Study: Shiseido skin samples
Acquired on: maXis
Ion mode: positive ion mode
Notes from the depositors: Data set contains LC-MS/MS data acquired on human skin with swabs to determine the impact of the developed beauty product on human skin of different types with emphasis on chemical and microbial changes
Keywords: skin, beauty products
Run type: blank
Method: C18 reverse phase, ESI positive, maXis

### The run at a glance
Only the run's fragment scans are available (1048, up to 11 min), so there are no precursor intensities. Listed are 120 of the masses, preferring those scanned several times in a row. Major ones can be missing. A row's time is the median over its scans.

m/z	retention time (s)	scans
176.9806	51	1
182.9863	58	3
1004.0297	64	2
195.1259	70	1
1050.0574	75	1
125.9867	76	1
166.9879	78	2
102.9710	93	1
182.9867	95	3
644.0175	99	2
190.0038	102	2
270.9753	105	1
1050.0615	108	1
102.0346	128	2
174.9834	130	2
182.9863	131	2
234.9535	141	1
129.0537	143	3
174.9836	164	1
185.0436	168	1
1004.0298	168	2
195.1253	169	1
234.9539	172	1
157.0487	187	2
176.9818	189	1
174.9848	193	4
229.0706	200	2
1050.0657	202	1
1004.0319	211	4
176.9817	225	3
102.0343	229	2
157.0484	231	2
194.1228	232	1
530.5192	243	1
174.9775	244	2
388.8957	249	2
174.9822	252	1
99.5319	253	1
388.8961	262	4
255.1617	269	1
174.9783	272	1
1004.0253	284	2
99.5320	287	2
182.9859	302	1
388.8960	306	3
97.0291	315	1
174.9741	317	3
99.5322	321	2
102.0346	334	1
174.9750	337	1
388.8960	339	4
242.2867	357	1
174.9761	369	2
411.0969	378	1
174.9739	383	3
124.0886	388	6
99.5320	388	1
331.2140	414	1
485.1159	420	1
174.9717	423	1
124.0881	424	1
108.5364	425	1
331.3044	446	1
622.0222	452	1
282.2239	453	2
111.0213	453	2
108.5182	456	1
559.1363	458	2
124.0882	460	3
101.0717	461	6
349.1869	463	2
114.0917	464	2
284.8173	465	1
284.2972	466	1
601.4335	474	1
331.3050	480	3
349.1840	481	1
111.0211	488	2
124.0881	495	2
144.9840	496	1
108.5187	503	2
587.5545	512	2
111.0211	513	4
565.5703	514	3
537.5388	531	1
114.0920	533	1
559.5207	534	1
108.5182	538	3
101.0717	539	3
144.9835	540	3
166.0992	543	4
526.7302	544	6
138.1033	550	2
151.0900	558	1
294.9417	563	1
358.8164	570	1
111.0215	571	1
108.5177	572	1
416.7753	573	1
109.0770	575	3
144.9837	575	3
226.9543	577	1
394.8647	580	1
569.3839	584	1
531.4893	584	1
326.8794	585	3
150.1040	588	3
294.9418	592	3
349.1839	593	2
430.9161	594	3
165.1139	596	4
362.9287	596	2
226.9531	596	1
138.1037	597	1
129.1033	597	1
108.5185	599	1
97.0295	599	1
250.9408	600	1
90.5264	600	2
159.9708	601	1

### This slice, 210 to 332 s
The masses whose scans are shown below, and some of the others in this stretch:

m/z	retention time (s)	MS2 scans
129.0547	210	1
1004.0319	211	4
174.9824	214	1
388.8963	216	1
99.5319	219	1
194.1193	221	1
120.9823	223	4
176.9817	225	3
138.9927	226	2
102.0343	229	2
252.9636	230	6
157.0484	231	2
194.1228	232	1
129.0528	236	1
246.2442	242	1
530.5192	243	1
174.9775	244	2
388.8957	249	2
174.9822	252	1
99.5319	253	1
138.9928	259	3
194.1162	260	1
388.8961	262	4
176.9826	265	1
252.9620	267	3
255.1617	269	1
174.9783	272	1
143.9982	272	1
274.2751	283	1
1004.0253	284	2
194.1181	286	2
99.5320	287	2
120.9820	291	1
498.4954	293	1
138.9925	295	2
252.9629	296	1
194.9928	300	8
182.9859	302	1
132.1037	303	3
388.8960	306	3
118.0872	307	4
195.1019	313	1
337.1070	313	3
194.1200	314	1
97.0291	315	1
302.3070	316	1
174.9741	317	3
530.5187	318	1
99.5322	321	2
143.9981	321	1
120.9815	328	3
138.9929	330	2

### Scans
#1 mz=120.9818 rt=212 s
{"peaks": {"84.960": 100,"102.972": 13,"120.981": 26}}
Reads as inorganic or metal-containing ion. A better scan would help confirm this.

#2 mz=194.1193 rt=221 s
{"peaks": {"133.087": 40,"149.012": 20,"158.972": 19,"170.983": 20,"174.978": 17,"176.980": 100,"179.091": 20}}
Reads as inorganic or metal-containing ion.

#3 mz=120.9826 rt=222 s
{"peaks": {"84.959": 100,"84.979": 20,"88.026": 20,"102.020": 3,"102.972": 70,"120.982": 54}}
Reads as inorganic or metal-containing ion. A better scan would help confirm this.

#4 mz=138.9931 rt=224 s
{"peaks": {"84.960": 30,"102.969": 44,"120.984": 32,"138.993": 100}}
Reads as calcium adduct ion (CaCH7O5+).

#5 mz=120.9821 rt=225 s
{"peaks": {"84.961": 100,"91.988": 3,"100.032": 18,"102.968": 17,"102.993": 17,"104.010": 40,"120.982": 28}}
Reads as inorganic or metal-containing ion. A better scan would help confirm this.

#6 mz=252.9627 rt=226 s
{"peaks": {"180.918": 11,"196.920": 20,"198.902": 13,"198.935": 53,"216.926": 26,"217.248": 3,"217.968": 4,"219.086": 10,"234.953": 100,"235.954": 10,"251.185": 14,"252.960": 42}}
Reads as inorganic or metal-containing ion.

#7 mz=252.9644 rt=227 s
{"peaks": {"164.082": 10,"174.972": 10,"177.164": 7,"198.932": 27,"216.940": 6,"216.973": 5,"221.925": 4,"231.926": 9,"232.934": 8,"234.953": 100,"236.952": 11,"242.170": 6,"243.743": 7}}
Reads as inorganic or metal-containing ion. A better scan would help confirm this.

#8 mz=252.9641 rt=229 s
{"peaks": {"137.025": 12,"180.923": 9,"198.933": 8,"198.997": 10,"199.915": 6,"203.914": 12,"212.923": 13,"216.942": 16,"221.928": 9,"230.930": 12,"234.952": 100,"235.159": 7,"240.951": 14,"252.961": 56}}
Reads as inorganic or metal-containing ion. A better scan would help confirm this.

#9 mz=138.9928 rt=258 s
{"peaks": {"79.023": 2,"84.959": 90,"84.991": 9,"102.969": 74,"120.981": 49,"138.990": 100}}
Reads as calcium adduct ion (CaCH7O5+).

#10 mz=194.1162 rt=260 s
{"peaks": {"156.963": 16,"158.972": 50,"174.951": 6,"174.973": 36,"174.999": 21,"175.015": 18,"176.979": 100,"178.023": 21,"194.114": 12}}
Best ion formula, uncertain: C11H16NO2+. A better scan would help confirm this. Some main peaks are unassigned, so the spectrum may be mixed.

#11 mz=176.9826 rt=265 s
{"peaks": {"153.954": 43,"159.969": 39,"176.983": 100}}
Reads as inorganic or metal-containing ion. A better scan would help confirm this.

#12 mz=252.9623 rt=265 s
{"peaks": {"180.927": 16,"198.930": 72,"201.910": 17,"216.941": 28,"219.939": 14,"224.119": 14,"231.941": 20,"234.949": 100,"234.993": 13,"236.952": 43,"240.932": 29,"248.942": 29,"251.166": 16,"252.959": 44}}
Reads as inorganic or metal-containing ion. A better scan would help confirm this.

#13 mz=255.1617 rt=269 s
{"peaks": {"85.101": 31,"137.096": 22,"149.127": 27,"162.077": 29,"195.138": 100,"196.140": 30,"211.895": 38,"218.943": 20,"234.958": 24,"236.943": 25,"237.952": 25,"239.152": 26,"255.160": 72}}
Ion formula C14H23O4+; adduct and structure open. A better scan would help confirm this.

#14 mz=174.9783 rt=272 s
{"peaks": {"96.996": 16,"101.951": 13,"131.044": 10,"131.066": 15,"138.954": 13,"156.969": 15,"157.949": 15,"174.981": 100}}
Reads as inorganic or metal-containing ion. A better scan would help confirm this.

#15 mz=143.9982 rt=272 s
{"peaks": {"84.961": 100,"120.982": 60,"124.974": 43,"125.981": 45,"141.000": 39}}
Reads as inorganic or metal-containing ion. A better scan would help confirm this.

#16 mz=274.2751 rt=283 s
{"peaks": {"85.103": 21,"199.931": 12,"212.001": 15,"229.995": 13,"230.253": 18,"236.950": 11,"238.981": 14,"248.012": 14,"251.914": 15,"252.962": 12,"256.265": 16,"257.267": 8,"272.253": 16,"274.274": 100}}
Best ion formula, uncertain: C16H36NO2+.

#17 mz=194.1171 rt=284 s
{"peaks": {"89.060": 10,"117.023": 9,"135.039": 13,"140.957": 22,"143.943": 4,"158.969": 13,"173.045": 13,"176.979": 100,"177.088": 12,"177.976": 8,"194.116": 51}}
Best ion formula, uncertain: C11H16NO2+. A better scan would help confirm this. Some main peaks are unassigned, so the spectrum may be mixed.

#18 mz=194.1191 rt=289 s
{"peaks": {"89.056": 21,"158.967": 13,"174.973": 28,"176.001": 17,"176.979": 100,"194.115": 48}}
Best ion formula, uncertain: C11H16NO2+. A better scan would help confirm this. Some main peaks are unassigned, so the spectrum may be mixed.

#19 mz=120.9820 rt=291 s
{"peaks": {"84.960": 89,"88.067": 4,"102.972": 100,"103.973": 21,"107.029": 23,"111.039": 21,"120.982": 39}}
Reads as inorganic or metal-containing ion. A better scan would help confirm this.

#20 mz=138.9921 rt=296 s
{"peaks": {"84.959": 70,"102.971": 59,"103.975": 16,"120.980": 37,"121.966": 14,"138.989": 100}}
Reads as calcium adduct ion (CaCH7O5+).

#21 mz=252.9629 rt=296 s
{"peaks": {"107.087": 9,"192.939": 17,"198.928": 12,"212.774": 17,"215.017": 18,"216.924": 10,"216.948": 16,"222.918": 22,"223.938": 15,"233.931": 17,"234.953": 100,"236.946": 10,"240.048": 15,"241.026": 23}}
Reads as inorganic or metal-containing ion. A better scan would help confirm this.

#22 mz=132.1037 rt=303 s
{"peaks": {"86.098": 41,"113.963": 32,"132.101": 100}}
Likely formula C6H13NO2 ([M+H]+, ion C6H14NO2+). A better scan would help confirm this.
Structure candidates for C6H13NO2 [M+H]+, most likely first:
- Leucine, CC(C)CC(N)C(=O)O (36%)
- Isoleucine, CCC(C)C(N)C(=O)O (8%)
- none of these (56%)
Assigned peaks:
- m/z 132.101 C6H14NO2+ (precursor)
- m/z 86.098 C5H12N+ (CH2O2 lost)

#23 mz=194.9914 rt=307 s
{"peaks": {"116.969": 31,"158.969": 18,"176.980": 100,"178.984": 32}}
Reads as inorganic or metal-containing ion. A better scan would help confirm this.

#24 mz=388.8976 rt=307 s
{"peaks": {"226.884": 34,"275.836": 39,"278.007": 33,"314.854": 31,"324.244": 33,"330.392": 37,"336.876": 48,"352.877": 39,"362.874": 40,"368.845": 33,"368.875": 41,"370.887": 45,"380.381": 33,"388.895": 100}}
Losses from the precursor: H2O to 370.887, 2 H2O to 352.877.

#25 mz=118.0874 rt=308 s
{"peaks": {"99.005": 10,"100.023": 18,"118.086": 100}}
Best ion formula, uncertain: C5H12NO2+. A better scan would help confirm this.

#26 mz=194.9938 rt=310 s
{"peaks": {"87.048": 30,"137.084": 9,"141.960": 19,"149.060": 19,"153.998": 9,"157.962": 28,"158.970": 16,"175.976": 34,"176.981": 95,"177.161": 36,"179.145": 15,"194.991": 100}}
Reads as inorganic or metal-containing ion. A better scan would help confirm this.

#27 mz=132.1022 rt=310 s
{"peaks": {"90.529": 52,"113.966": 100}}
Ion formula C6H14NO2+; adduct and structure open. A better scan would help confirm this.

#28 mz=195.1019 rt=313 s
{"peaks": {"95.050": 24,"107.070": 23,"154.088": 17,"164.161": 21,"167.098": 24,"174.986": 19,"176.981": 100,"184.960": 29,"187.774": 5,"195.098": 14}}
Ion formula C11H15O3+; adduct and structure open. A better scan would help confirm this.

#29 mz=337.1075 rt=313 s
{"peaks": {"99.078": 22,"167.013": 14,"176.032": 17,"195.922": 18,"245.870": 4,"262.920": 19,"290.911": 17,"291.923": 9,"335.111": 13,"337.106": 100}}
Best ion formula, uncertain: C18H18NaO5+. This ion alone may not settle the call.

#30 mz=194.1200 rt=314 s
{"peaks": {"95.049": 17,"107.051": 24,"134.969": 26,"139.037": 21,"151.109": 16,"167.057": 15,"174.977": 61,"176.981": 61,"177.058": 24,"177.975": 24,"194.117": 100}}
Best ion formula, uncertain: C11H16NO2+. A better scan would help confirm this. Some main peaks are unassigned, so the spectrum may be mixed.

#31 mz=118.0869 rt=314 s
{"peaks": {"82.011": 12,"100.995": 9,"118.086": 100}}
Best ion formula, uncertain: C5H12NO2+.

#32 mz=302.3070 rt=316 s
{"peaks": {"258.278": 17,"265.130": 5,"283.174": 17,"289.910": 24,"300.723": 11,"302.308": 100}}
Best ion formula, uncertain: C18H40NO2+.

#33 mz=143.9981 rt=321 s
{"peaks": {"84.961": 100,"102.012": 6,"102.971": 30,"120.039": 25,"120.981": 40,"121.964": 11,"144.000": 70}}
Reads as inorganic or metal-containing ion.

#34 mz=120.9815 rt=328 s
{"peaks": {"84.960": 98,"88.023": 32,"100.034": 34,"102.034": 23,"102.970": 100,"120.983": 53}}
Reads as inorganic or metal-containing ion. A better scan would help confirm this.

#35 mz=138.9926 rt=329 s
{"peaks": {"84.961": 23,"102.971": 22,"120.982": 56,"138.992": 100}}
Reads as calcium adduct ion (CaCH7O5+).

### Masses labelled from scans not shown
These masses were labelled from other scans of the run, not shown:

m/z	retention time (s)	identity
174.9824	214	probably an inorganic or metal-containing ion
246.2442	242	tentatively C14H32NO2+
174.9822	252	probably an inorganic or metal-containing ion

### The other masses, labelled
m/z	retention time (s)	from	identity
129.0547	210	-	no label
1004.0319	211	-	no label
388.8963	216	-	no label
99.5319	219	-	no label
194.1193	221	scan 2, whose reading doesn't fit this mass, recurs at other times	no label (perhaps background, or a peak's tail)
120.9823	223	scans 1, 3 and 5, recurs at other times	probably an inorganic or metal-containing ion (perhaps background, or a peak's tail)
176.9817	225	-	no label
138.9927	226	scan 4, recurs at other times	probably a calcium adduct ion (perhaps background, or a peak's tail)
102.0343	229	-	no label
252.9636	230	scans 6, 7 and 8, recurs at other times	probably an inorganic or metal-containing ion (perhaps background, or a peak's tail)
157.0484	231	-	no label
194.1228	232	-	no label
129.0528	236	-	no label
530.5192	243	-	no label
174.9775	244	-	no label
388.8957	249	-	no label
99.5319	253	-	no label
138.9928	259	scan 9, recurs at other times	probably a calcium adduct ion (perhaps background, or a peak's tail)
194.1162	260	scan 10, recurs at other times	tentatively C11H16NO2+ (the spectrum may be mixed) (perhaps background, or a peak's tail)
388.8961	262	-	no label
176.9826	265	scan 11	probably an inorganic or metal-containing ion
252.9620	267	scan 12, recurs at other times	probably an inorganic or metal-containing ion (perhaps background, or a peak's tail)
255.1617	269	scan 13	probably C14H23O4+
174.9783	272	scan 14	probably an inorganic or metal-containing ion
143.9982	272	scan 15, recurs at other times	probably an inorganic or metal-containing ion (perhaps background, or a peak's tail)
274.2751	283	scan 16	tentatively C16H36NO2+
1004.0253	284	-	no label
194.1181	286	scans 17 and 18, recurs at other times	tentatively C11H16NO2+ (the spectrum may be mixed) (perhaps background, or a peak's tail)
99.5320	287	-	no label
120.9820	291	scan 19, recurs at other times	probably an inorganic or metal-containing ion (perhaps background, or a peak's tail)
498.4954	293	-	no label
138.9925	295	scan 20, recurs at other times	probably a calcium adduct ion (perhaps background, or a peak's tail)
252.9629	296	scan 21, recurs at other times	probably an inorganic or metal-containing ion (perhaps background, or a peak's tail)
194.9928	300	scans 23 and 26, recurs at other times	probably an inorganic or metal-containing ion (perhaps background, or a peak's tail)
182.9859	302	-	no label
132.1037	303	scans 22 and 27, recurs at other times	probably C6H13NO2 [M+H]+ (perhaps background, or a peak's tail)
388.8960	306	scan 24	no label
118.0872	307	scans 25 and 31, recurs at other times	tentatively C5H12NO2+ (perhaps background, or a peak's tail)
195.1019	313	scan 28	probably C11H15O3+
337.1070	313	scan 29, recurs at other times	tentatively C18H18NaO5+ (perhaps background, or a peak's tail)
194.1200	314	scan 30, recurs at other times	tentatively C11H16NO2+ (the spectrum may be mixed) (perhaps background, or a peak's tail)
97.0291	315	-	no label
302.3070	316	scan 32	tentatively C18H40NO2+
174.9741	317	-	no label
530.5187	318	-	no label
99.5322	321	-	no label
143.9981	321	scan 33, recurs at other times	probably an inorganic or metal-containing ion (perhaps background, or a peak's tail)
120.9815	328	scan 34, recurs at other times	probably an inorganic or metal-containing ion (perhaps background, or a peak's tail)
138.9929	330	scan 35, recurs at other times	probably a calcium adduct ion (perhaps background, or a peak's tail)